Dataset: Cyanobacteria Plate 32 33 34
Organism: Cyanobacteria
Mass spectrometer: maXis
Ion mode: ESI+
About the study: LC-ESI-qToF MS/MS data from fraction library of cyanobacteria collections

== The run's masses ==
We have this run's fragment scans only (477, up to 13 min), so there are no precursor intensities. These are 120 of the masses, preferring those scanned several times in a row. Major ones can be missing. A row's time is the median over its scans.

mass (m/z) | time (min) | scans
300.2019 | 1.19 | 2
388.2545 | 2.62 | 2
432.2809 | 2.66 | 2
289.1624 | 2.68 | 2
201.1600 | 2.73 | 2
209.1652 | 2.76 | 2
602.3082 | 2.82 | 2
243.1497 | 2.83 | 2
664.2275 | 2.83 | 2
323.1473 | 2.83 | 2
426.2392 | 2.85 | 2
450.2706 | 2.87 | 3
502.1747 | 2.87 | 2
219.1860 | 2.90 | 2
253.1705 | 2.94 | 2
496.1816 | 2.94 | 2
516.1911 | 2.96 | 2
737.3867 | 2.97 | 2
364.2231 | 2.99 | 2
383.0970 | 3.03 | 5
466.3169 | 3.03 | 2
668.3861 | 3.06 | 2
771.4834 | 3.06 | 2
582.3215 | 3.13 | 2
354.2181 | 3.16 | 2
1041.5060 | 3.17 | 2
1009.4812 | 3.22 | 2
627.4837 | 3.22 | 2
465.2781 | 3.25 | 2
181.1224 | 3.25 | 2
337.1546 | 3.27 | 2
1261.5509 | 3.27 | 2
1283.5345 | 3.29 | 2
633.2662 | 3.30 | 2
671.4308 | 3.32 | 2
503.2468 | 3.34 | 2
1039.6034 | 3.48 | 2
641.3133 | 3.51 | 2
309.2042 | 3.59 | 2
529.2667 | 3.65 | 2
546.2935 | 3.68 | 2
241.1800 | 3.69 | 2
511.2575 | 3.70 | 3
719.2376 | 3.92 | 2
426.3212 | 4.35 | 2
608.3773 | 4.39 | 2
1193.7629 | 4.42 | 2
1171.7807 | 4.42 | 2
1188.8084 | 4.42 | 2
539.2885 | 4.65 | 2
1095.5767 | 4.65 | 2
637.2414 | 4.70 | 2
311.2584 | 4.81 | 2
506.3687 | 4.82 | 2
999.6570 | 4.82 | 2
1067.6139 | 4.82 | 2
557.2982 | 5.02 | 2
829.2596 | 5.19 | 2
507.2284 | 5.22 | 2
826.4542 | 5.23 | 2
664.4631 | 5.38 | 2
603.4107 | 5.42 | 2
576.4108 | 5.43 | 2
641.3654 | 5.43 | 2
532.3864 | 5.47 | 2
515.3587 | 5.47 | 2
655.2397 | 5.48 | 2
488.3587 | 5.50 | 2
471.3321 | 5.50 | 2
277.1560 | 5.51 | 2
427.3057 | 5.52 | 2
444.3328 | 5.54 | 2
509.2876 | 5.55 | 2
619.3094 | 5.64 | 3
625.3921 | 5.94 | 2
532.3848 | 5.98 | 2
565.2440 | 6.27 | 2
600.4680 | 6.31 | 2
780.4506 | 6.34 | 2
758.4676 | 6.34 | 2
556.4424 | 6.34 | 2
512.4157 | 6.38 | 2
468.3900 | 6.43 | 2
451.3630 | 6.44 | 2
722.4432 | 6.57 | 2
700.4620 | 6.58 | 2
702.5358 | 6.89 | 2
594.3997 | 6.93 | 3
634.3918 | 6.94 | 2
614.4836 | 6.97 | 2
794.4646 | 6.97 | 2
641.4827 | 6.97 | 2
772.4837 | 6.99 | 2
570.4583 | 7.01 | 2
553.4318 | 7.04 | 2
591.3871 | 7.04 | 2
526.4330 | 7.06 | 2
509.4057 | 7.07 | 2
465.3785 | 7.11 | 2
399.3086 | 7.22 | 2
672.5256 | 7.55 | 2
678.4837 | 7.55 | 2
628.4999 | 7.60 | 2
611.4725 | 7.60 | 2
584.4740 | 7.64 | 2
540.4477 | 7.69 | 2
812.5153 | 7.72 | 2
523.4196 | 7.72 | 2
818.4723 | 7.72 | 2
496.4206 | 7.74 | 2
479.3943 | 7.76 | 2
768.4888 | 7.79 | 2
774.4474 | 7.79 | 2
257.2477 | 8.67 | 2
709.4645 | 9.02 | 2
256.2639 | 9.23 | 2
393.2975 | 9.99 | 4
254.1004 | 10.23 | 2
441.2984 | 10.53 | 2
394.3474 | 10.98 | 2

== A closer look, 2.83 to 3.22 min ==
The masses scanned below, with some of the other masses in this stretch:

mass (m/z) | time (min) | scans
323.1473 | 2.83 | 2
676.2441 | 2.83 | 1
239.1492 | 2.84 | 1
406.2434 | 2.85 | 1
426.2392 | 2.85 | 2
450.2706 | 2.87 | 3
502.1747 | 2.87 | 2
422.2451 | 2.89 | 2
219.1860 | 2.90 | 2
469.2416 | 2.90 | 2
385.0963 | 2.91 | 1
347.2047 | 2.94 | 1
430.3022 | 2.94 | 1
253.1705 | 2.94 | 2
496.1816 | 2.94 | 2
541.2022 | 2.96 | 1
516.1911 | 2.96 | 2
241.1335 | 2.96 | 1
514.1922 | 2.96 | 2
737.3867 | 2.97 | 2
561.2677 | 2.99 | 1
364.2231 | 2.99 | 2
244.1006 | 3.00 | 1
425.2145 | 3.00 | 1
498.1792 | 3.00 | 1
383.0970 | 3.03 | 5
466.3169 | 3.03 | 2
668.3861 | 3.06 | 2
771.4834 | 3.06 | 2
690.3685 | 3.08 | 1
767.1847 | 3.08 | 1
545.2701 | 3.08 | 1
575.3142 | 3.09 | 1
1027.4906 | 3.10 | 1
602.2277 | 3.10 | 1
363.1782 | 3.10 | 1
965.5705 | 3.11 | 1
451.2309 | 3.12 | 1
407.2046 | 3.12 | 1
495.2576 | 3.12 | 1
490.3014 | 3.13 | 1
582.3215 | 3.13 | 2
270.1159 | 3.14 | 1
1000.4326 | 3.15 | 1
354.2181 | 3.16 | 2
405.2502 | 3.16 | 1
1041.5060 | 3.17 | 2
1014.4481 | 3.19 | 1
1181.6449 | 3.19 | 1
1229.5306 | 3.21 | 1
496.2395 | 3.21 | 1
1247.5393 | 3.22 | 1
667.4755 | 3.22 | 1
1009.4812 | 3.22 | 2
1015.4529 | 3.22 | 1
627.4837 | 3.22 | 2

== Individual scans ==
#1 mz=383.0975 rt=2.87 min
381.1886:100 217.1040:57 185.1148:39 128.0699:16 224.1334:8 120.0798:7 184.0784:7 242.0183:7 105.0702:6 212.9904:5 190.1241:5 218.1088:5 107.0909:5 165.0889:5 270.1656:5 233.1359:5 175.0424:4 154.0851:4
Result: Best ion formula, uncertain: C17H24BrN2O3+. A better scan would help confirm this. Some main peaks are unassigned, so the spectrum may be mixed.

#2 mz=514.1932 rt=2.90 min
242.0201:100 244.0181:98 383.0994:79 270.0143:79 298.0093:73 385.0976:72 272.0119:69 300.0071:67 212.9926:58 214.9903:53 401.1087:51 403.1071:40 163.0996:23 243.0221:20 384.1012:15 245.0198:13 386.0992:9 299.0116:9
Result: C23H37BrN3O5+; most likely C23H36BrN3O5 as [M+H]+. No structure assigned.
Fragment ions: 403.1071 C16H26BrN3O4+•; 385.0976 C16H24BrN3O3+•; 383.0994 C22H24BrO+; 272.0119 C7H15BrNO5+; 244.0181 C6H15BrNO4+; 214.9903 C5H12BrO4+; 163.0996 C10H13NO+•

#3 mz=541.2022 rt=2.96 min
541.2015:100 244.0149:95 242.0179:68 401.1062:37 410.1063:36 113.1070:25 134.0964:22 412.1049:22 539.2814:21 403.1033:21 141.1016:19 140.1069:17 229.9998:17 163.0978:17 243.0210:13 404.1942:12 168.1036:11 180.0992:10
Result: Fragments with one fitting formula: 134.0964 C9H12N+, 113.1070 C6H13N2+.

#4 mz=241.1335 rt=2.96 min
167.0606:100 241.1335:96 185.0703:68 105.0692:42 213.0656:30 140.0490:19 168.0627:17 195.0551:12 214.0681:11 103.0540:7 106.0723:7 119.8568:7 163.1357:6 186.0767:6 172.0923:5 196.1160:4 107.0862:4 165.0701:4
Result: C15H17N2O+; most likely C15H16N2O as [M+H]+. No structure assigned.
Fragment ions: 241.1335 precursor; 185.0703 C11H9N2O+ (C4H8 lost); 167.0606 C11H7N2+ (C4H10O lost); 140.0490 C10H6N+; 105.0692 C8H9+; 103.0540 C8H7+
Possible structures for C15H16N2O [M+H]+ (probability): 3-(2-methylpropoxy)-9H-pyrido[3,4-b]indole, CC(C)COc1cc2c(cn1)[nH]c1ccccc12 (9%); 1-(2-methylpropoxy)-9H-pyrido[3,4-b]indole, CC(C)COc1nccc2c1[nH]c1ccccc12 (9%); 3-butan-2-yloxy-9H-pyrido[3,4-b]indole, CCC(C)Oc1cc2c(cn1)[nH]c1ccccc12 (6%); 3-butoxy-9H-pyrido[3,4-b]indole, CCCCOc1cc2c(cn1)[nH]c1ccccc12 (4%); other (72%)

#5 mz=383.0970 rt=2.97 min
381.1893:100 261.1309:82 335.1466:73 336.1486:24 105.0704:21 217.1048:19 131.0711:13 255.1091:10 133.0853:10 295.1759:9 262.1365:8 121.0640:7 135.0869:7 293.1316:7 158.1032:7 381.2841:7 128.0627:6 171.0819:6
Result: Ion formula C17H24BrN2O3+; adduct and structure open. A better scan would help confirm this. Some main peaks are unassigned, so the spectrum may be mixed.

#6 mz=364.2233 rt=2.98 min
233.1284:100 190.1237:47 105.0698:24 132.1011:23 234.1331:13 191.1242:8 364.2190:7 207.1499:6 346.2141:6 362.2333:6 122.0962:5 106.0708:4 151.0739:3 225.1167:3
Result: Best ion formula, uncertain: C19H30N3O4+.
Fragment ions: 364.2190 precursor; 346.2141 C19H28N3O3+ (H2O lost); 233.1284 C13H17N2O2+; 207.1499 C12H19N2O+; 190.1237 C12H16NO+; 132.1011 C6H14NO2+; 122.0962 C8H12N+; 105.0698 C8H9+

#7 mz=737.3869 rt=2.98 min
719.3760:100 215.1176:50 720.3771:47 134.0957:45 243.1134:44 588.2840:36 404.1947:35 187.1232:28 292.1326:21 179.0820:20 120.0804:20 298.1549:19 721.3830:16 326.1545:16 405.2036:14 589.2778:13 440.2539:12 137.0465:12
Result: Mass differences fit H2O to 719.3760. Fragments with one fitting formula: 134.0957 C9H12N+, 120.0804 C8H10N+. Commonly read as 120.0804 (phenylalanine immonium), though other structures fit.

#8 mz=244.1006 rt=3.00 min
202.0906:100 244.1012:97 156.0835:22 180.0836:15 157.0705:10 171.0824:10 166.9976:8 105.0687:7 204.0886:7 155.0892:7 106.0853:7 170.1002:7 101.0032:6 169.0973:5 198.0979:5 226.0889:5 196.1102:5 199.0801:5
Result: C11H18NO3S+; most likely C11H17NO3S as [M+H]+. No structure assigned.
Fragment ions: 244.1012 precursor; 226.0889 C11H16NO2S+ (H2O lost); 202.0906 C9H16NO2S+ (C2H2O lost); 180.0836 C10H14NS+ (CH2O2 + H2O lost); 170.1002 C9H16NS+ (C2H2O3 lost); 156.0835 C8H14NS+ (C3H4O3 lost); 155.0892 C9H15S+ (C2H3NO3 lost); 106.0853 C4H12NO2+

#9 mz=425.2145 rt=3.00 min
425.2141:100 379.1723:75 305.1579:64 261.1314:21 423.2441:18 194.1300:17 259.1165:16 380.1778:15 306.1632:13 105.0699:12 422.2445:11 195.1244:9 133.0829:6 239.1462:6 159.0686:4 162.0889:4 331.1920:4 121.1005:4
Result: Mass differences fit C2H6O to 379.1723. Fragments with one fitting formula: 121.1005 C9H13+, 105.0699 C8H9+.

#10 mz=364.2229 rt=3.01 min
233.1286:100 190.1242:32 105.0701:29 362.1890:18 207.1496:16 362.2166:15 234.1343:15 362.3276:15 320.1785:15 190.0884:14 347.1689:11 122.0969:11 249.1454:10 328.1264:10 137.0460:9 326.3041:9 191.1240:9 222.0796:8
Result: Best ion formula, uncertain: C19H30N3O4+.
Fragment ions: 249.1454 C13H19N3O2+•; 233.1286 C13H17N2O2+; 207.1496 C12H19N2O+; 122.0969 C8H12N+; 105.0701 C8H9+

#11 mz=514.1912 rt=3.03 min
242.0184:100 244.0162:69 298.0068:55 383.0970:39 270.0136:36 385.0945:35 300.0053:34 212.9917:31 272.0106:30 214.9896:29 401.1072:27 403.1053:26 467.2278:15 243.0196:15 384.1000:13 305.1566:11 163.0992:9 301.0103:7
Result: C23H37BrN3O5+; most likely C23H36BrN3O5 as [M+H]+. No structure assigned.
Fragment ions: 401.1072 C17H26BrN2O4+; 383.0970 C17H24BrN2O3+; 305.1566 C14H30BrN2+; 298.0068 C12H13BrNO3+; 244.0162 C6H15BrNO4+; 212.9917 C9H10BrO+

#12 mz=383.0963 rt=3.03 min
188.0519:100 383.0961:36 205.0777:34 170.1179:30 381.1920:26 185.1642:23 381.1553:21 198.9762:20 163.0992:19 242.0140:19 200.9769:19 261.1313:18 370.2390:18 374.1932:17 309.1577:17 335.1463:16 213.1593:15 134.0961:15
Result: Ion formula C17H24BrN2O3+; adduct and structure open. A better scan would help confirm this. Some main peaks are unassigned, so the spectrum may be mixed.

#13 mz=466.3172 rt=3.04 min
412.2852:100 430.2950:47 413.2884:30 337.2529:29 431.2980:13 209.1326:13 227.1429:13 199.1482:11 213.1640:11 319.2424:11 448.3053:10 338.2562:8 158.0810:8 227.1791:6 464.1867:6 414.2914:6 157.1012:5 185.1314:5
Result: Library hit: glycocholic acid; C26H43NO6; [M+H]+; CC(CCC(=O)NCC(=O)O)C1CCC2C3C(O)CC4CC(O)CCC4(C)C3CC(O)C12C. Compound class: Lipids and lipid-like molecules > Steroids and steroid derivatives.
Fragment ions: 448.3053 C26H42NO5+ (H2O lost); 430.2950 C26H40NO4+ (2 H2O lost); 412.2852 C26H38NO3+ (3 H2O lost); 337.2529 C24H33O+; 319.2424 C24H31+; 227.1791 C17H23+; 227.1429 C16H19O+; 213.1640 C16H21+; 209.1326 C16H17+; 199.1482 C15H19+; 185.1314 C14H17+; 158.0810 C7H12NO3+ from *C(C)CCC(=O)NCC(=O)O; 157.1012 C12H13+

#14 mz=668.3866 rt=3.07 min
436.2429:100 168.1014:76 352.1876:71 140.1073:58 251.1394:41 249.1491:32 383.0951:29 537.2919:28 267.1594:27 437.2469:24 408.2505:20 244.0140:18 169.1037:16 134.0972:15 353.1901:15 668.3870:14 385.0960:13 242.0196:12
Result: Fragments with one fitting formula: 140.1073 C8H14NO+, 134.0972 C9H12N+.

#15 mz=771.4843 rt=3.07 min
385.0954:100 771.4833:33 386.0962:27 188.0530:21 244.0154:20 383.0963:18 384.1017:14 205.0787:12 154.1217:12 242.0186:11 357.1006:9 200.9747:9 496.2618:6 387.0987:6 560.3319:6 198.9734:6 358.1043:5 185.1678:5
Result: C41H67N6O6S+; most likely C41H66N6O6S as [M+H]+. No structure assigned. Likely class: Peptidomimetics.
Fragment ions: 771.4833 precursor; 205.0787 C11H13N2S+; 188.0530 C11H10NS+; 154.1217 C9H16NO+

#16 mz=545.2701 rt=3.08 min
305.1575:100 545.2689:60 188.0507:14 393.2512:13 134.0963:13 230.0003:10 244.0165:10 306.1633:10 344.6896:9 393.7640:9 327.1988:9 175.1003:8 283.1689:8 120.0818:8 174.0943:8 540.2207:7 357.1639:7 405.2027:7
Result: Fragments with one fitting formula: 134.0963 C9H12N+. Tentative formulas, best first: C29H41N2O6S+, score 0.10.

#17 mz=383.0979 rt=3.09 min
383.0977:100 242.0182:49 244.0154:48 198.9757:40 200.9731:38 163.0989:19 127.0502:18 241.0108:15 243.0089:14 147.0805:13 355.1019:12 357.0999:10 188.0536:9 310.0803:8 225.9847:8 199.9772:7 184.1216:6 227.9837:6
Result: C17H24BrN2O3+; most likely C17H23BrN2O3 as [M+H]+. No structure assigned. Likely class: Carboxylic acids and derivatives.
Fragment ions: 383.0977 precursor; 355.1019 C16H24BrN2O2+ (CO lost); 310.0803 C15H21BrNO+ (C2H3NO2 lost); 242.0182 C10H13BrNO+; 241.0108 C10H12BrNO+•; 225.9847 C9H9BrNO+; 198.9757 C8H8BrO+; 163.0989 C10H13NO+•; 147.0805 C10H11O+; 127.0502 C5H7N2O2+

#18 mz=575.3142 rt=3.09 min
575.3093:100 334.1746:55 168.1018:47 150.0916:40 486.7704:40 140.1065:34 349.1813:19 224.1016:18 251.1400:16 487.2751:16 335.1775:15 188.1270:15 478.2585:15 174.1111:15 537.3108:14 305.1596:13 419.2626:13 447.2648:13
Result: Fragments with one fitting formula: 150.0916 C9H12NO+.

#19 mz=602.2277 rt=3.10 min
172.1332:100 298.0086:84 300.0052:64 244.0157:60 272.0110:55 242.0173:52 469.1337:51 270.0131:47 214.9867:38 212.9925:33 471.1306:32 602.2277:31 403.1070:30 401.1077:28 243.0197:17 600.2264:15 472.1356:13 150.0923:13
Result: Fragments with one fitting formula: 150.0923 C9H12NO+.

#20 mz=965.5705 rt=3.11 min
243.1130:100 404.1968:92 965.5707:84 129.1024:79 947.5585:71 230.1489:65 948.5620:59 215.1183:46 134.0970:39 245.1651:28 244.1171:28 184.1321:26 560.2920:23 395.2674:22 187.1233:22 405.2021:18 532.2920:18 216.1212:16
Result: Mass differences fit H2O to 947.5585. Fragments with one fitting formula: 134.0970 C9H12N+.

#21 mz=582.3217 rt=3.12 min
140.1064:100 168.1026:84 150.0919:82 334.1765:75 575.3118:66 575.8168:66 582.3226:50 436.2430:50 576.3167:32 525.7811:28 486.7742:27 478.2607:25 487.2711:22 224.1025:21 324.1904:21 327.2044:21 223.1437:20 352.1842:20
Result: Fragments with one fitting formula: 150.0919 C9H12NO+.

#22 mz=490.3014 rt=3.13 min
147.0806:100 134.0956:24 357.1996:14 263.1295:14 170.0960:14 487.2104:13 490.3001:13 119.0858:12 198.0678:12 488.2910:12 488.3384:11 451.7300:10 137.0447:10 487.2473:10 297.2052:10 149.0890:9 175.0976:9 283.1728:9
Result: Fragments with one fitting formula: 170.0960 C12H12N+, 119.0858 C9H11+.

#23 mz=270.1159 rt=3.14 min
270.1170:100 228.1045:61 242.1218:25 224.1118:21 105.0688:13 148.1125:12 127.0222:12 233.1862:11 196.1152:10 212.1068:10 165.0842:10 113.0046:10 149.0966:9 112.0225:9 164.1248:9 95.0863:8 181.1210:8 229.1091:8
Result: Best ion formula, uncertain: C13H20NO3S+.
Fragment ions: 270.1170 precursor; 242.1218 C12H20NO2S+ (CO lost); 228.1045 C11H18NO2S+ (C2H2O lost); 224.1118 C12H18NOS+ (CH2O2 lost); 196.1152 C11H18NS+ (C2H2O3 lost); 181.1210 C11H17O2+ (C2H3NOS lost); 149.0966 C10H13O+; 148.1125 C10H14N+; 127.0222 C6H7OS+; 113.0046 C5H5OS+; 112.0225 C5H6NS+; 105.0688 C8H9+; 95.0863 C7H11+

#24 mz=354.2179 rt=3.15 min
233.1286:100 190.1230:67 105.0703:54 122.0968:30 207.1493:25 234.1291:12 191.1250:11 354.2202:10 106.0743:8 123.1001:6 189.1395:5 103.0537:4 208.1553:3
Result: C21H28N3O2+; most likely C21H27N3O2 as [M+H]+. No structure assigned.
Fragment ions: 354.2202 precursor; 233.1286 C13H17N2O2+; 207.1493 C12H19N2O+; 190.1230 C12H16NO+; 189.1395 C12H17N2+; 122.0968 C8H12N+; 105.0703 C8H9+; 103.0537 C8H7+

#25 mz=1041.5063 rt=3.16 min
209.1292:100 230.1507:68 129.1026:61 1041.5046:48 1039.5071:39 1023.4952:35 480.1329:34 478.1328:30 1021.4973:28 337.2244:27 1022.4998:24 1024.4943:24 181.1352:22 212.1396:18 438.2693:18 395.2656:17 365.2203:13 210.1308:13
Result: Mass differences fit H2O to 1023.4952, HF to 1021.4973. Fragments with one fitting formula: 129.1026 C6H13N2O+.

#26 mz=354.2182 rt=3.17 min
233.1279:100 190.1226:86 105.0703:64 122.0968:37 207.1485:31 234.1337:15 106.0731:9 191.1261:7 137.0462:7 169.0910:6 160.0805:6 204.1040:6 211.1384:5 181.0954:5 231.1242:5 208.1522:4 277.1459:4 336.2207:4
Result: C21H28N3O2+; most likely C21H27N3O2 as [M+H]+. No structure assigned.
Fragment ions: 233.1279 C13H17N2O2+; 207.1485 C12H19N2O+; 190.1226 C12H16NO+; 122.0968 C8H12N+; 105.0703 C8H9+

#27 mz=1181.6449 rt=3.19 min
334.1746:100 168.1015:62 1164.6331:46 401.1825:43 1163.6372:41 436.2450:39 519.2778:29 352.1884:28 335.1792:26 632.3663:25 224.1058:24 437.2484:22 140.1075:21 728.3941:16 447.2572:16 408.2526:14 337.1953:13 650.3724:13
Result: Mass differences fit H2O to 1163.6372. Fragments with one fitting formula: 140.1075 C8H14NO+.

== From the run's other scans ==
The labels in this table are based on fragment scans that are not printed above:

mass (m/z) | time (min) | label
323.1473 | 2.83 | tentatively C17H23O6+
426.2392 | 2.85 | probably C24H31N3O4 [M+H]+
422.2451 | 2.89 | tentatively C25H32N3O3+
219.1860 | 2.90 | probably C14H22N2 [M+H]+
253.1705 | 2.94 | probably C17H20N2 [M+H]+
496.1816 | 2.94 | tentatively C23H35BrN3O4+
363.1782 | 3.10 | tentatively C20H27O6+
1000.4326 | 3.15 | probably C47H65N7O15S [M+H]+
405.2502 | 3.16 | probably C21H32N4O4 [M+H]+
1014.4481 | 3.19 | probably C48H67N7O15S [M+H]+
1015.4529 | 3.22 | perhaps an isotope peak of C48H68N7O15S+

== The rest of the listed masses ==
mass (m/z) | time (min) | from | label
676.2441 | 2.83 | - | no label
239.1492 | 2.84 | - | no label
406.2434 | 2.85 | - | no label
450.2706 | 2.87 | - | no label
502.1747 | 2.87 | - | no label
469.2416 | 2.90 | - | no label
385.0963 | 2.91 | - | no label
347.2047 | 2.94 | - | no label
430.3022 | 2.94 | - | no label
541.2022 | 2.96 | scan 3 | no label
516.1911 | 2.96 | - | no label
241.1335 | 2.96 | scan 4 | probably C15H16N2O [M+H]+
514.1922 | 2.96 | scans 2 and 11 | probably C23H36BrN3O5 [M+H]+
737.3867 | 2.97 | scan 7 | no label
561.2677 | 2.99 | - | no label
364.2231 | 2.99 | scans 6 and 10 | tentatively C19H30N3O4+
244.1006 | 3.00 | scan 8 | probably C11H17NO3S [M+H]+
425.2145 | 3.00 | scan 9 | no label
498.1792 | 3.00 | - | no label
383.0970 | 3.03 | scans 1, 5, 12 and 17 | probably C17H23BrN2O3 [M+H]+
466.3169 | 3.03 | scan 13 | putatively glycocholic acid, C26H43NO6 [M+H]+
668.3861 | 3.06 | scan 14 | no label
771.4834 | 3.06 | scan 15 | probably C41H66N6O6S [M+H]+
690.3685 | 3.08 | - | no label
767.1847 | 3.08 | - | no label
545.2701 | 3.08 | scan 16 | no label
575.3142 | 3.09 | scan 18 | no label
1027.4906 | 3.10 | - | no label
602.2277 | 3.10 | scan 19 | no label
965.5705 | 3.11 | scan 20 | no label
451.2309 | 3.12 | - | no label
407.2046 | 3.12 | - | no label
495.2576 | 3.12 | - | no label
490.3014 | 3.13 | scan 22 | no label
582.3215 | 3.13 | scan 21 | no label
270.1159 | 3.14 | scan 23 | tentatively C13H20NO3S+
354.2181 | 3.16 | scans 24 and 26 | probably C21H27N3O2 [M+H]+
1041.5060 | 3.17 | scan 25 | no label
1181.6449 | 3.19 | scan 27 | no label
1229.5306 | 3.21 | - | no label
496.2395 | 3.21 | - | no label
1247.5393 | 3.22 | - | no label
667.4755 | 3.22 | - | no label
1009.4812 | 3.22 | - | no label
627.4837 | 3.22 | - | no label